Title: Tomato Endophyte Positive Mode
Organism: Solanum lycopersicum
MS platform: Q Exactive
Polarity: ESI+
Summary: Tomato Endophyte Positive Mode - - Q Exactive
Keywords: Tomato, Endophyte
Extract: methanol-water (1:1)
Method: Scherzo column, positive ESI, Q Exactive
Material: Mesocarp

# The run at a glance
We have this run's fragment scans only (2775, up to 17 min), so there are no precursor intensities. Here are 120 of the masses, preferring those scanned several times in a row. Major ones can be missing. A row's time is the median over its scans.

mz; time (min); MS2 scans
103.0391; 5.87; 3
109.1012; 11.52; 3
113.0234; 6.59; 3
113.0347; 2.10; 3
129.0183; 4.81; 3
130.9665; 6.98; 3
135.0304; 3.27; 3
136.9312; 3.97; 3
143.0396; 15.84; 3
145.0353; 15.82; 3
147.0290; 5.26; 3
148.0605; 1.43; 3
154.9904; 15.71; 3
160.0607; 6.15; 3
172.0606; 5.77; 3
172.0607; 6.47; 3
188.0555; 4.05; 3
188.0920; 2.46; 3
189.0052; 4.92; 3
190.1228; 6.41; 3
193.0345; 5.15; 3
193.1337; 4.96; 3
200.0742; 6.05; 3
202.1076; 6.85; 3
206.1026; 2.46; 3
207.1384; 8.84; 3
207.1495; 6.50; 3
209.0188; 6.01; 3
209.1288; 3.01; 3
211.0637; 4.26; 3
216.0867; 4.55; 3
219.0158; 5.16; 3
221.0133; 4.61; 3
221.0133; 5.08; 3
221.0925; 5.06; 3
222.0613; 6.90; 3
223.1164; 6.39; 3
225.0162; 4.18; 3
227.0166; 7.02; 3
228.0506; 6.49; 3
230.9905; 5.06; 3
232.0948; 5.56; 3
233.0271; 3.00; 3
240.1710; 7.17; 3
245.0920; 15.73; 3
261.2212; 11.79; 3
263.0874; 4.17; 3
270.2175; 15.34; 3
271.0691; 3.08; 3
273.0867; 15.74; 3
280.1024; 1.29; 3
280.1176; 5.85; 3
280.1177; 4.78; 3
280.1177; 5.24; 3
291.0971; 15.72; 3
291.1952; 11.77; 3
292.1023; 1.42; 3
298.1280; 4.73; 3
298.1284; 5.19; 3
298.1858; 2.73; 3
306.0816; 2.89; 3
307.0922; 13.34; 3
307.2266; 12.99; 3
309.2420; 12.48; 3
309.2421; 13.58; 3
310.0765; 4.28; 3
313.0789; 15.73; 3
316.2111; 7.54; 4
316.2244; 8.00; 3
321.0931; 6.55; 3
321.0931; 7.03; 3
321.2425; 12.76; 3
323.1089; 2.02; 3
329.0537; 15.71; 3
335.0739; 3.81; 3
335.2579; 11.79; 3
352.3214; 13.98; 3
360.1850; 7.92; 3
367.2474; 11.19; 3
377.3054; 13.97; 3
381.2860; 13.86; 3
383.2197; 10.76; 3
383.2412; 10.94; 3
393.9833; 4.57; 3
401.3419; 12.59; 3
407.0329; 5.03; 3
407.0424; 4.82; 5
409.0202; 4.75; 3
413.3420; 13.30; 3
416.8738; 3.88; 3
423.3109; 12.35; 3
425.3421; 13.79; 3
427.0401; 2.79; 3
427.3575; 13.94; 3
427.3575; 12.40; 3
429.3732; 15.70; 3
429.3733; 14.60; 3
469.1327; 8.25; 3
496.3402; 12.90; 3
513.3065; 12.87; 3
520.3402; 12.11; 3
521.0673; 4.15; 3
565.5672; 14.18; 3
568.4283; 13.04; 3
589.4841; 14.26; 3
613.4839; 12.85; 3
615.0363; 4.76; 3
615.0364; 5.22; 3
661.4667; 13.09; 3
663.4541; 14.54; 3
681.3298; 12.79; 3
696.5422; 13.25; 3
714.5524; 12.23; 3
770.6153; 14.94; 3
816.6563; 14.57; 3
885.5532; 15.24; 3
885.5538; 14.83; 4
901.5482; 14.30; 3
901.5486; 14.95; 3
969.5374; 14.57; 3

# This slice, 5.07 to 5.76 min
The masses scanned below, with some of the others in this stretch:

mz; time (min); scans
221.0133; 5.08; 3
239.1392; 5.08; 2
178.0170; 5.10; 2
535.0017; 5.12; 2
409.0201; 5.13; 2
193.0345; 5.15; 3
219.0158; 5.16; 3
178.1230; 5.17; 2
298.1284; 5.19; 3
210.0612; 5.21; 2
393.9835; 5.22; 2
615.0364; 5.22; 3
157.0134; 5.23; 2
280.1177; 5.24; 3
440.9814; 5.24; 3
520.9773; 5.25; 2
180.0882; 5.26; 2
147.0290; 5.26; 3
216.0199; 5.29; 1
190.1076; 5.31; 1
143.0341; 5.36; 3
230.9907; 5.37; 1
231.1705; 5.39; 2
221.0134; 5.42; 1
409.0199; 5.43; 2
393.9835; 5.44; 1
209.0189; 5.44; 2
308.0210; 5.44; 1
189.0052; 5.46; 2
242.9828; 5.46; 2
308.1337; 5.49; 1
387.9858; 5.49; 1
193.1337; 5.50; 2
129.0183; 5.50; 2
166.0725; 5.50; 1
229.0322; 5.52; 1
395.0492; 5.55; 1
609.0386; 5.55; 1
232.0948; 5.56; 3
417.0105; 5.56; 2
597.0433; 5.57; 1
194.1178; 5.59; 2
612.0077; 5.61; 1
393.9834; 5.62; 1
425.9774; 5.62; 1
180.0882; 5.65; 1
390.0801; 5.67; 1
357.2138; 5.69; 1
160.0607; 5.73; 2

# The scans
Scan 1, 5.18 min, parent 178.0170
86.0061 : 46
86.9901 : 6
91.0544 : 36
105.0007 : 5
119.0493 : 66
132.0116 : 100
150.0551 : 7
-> [M+H]+ of C5H7NO4S, probably Tidiacic, O=C(O)C1CSC(C(=O)O)N1. Estimated probability 0.72.
Peaks:
- 132.0116 = C4H6NO2S+ loss of CH2O2
- 105.0007 = C3H5O2S+ loss of C2H3NO2
- 86.9901 = C3H3OS+ loss of C2H5NO3
- 86.0061 = C3H4NS+ loss of C2H4O4
Structure candidates for C5H7NO4S [M+H]+, most likely first:
- Tidiacic, O=C(O)C1CSC(C(=O)O)N1: 72%
- 2-(oxaldehydoylamino)-3-sulfanylpropanoic acid, O=CC(=O)NC(CS)C(=O)O: 4%
- other: 24%

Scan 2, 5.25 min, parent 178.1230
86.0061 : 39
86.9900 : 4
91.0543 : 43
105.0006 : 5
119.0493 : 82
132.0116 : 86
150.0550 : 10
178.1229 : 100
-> Ion formula C11H16NO+; adduct and structure open.

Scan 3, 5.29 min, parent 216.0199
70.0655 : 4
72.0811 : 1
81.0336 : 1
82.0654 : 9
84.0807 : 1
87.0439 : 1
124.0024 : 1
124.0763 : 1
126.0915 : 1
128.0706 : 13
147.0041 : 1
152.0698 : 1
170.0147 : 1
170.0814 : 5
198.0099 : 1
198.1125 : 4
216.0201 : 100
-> Losses from the precursor: CH2O2 to 170.0147.

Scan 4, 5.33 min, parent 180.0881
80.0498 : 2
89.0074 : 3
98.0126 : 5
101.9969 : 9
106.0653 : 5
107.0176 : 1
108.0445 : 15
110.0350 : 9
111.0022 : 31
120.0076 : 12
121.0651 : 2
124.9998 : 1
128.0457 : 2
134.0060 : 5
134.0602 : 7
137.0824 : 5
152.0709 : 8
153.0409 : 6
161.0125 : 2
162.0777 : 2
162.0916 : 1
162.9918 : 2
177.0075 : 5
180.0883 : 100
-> Best ion formula, uncertain: C7H10N5O+.

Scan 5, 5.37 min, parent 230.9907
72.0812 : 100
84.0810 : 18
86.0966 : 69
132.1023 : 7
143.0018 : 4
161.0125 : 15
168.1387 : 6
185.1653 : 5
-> Not annotated.

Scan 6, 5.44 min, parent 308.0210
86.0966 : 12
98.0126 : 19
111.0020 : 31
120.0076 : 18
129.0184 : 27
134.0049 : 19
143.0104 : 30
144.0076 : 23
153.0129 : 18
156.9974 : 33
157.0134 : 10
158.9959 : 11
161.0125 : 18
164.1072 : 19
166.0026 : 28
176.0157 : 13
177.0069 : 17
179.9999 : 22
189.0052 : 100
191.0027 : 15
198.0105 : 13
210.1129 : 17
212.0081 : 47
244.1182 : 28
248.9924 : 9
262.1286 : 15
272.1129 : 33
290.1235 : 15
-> Likely calcium adduct ion: CaC9H15NO6Cl+. Estimated probability 0.65.

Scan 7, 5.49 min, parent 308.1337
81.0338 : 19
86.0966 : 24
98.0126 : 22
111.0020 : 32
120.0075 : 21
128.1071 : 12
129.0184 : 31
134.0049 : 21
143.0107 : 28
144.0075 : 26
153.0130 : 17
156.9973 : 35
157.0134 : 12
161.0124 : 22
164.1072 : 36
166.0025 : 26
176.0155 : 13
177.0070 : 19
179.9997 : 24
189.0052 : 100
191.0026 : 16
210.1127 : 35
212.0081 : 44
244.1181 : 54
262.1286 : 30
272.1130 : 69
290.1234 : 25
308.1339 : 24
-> C12H22NO8+; most likely C12H21NO8 as [M+H]+. No structure assigned. Estimated probability 0.90.
Peaks:
- 308.1339 = C12H22NO8+ (precursor)
- 290.1234 = C12H20NO7+ loss of H2O
- 272.1130 = C12H18NO6+ loss of 2 H2O
- 262.1286 = C11H20NO6+ loss of CH2O2
- 244.1181 = C11H18NO5+ loss of CH2O2 + H2O
- 210.1127 = C11H16NO3+
- 164.1072 = C10H14NO+
- 157.0134 = C6H5O5+
- 129.0184 = C5H5O4+
- 128.1071 = C7H14NO+
- 86.0966 = C5H12N+
- 81.0338 = C5H5O+
Structure candidates for C12H21NO8 [M+H]+, most likely first:
- CC(C)CC(NC(=O)C(O)C(O)C(O)C(O)C=O)C(=O)O (in silico): 11%
- CC(C)CC(NC(=O)C1OC(O)C(O)C(O)C1O)C(=O)O (in silico): 5%
- other: 84%

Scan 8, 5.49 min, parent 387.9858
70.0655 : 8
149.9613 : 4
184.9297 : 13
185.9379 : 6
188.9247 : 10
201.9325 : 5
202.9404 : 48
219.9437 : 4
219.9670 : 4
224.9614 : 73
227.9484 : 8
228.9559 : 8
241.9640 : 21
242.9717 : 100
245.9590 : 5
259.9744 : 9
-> Reads as inorganic or metal-containing ion. Estimated probability 0.80.

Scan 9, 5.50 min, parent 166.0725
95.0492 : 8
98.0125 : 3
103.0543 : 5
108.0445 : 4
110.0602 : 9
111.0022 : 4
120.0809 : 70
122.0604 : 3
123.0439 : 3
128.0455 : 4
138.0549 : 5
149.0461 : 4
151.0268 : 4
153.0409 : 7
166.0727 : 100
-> Best ion formula, uncertain: C6H8N5O+.

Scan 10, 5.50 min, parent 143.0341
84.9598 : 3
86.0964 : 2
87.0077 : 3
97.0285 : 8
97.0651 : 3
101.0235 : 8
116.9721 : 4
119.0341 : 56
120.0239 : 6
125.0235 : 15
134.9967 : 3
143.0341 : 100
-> Ion formula C6H7O4+; adduct and structure open.

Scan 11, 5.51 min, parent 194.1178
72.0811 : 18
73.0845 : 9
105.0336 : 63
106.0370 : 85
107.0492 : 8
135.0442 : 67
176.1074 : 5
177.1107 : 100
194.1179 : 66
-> Ion formula C11H16NO2+; adduct and structure open.

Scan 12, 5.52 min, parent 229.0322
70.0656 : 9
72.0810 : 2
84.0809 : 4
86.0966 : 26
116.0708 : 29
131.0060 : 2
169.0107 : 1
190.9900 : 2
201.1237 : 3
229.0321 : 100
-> Unknown.

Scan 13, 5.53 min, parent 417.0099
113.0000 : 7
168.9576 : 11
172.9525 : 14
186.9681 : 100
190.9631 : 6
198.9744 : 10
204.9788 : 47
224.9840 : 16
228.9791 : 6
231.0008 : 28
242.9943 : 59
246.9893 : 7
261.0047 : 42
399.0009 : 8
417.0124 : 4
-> Formula candidates: C16H9ClF3N2O6+, score 0.18; C11H15ClN2O11P+, score 0.17.

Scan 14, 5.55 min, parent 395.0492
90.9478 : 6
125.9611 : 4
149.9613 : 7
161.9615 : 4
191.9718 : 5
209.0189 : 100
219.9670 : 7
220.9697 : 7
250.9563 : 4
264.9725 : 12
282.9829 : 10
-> C8H22NaO12P2+; most likely C4H11O6P as [2M+Na]+. No structure assigned. Another ion of the same compound would help confirm this. Estimated probability 0.83.
Peaks:
- 209.0189 = C4H11NaO6P+

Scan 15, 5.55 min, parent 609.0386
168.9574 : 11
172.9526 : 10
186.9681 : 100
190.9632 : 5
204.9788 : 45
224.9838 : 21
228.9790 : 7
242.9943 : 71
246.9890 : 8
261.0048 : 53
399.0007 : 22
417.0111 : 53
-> Formula candidates: C19H24NaO17P2+, score 0.08.

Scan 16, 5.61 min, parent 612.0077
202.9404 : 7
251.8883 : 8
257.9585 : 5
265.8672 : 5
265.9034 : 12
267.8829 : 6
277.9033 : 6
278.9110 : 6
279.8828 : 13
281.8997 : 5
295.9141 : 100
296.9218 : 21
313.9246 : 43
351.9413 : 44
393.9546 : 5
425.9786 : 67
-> Reads as inorganic or metal-containing ion. Estimated probability 0.80.

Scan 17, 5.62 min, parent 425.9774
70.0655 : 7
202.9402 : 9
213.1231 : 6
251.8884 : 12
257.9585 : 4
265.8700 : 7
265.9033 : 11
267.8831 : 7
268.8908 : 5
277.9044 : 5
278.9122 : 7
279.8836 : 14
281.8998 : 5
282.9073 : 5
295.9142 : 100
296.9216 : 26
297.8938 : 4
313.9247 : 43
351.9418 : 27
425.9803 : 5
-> Reads as inorganic or metal-containing ion. Estimated probability 0.80.

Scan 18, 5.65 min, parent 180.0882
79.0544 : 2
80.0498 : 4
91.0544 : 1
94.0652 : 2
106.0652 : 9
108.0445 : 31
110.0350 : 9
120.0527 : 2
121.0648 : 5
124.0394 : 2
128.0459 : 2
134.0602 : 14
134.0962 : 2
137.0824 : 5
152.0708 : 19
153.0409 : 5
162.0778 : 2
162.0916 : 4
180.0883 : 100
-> C7H10N5O+; most likely C7H9N5O as [M+H]+. No structure assigned.

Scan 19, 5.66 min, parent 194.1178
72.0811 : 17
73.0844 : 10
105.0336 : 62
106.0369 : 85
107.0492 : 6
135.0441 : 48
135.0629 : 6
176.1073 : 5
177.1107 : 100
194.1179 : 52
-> Ion formula C11H16NO2+; adduct and structure open.

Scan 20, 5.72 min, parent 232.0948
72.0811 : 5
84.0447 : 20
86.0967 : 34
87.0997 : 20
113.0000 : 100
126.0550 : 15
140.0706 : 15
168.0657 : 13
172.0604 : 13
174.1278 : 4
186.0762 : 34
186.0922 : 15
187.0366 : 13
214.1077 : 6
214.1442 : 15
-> Ion formula C11H15NNaO3+; adduct and structure open. Another ion of the same compound would help confirm this. Estimated probability 0.91.
Peaks:
- 187.0366 = C9H8NaO3+ loss of C2H7N
- 168.0657 = C8H10NO3+ loss of C3H5Na
- 140.0706 = C7H10NO2+ loss of C4H5NaO
- 126.0550 = C6H8NO2+
- 86.0967 = C5H12N+
- 84.0447 = C4H6NO+
- 72.0811 = C4H10N+

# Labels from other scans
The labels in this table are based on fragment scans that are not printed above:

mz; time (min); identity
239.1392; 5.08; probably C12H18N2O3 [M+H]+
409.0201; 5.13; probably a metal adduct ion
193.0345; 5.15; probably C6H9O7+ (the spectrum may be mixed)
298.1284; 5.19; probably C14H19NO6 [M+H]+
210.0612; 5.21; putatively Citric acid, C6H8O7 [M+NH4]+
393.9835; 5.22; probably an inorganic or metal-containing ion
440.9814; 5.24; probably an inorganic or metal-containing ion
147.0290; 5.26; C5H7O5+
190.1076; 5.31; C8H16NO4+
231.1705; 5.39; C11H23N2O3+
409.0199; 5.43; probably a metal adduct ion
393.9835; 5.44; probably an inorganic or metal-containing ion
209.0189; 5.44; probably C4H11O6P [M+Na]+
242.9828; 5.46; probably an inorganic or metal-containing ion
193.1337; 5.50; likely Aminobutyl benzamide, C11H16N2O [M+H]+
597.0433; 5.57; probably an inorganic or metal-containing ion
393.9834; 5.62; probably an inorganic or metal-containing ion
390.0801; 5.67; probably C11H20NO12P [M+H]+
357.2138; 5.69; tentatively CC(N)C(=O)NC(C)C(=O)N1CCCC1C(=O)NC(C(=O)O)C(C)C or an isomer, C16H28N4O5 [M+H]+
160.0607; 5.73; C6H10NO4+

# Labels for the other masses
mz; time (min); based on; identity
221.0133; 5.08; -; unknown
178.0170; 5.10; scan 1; likely Tidiacic, C5H7NO4S [M+H]+
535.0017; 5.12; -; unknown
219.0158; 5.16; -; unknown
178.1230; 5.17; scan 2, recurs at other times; probably C11H16NO+ (perhaps background, or a peak's tail)
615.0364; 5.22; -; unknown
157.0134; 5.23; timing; probably [M+H-2H2O]+ of the molecule that gives 210.0612 (putatively Citric acid)
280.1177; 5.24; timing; probably [M+H-H2O]+ of the molecule that gives 298.1284 (C14H19NO6)
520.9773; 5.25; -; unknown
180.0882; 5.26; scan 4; tentatively C7H10N5O+
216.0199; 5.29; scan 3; unknown
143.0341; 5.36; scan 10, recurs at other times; probably C6H7O4+ (perhaps background, or a peak's tail)
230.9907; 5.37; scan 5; unknown
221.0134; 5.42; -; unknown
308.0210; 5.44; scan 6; probably a calcium adduct ion
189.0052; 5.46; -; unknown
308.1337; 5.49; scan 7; probably C12H21NO8 [M+H]+
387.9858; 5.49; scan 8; probably an inorganic or metal-containing ion
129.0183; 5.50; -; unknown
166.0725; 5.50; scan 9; tentatively C6H8N5O+
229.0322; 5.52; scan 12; unknown
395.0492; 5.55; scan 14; probably C4H11O6P [2M+Na]+
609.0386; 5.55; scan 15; unknown
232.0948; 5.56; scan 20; probably C11H15NNaO3+
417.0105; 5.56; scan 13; unknown
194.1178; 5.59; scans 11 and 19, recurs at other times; probably C11H16NO2+ (perhaps background, or a peak's tail)
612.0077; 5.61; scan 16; probably an inorganic or metal-containing ion
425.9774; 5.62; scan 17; probably an inorganic or metal-containing ion
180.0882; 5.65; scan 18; probably C7H9N5O [M+H]+

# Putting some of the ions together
- At 5.19 min, 2 masses probably come from one molecule, C14H19NO6: 298.1284 [M+H]+ and 280.1177 [M+H-H2O]+.
- At 5.21 min, 2 masses probably come from one molecule, putatively Citric acid (C6H8O7): 210.0612 [M+NH4]+ and 157.0134 [M+H-2H2O]+.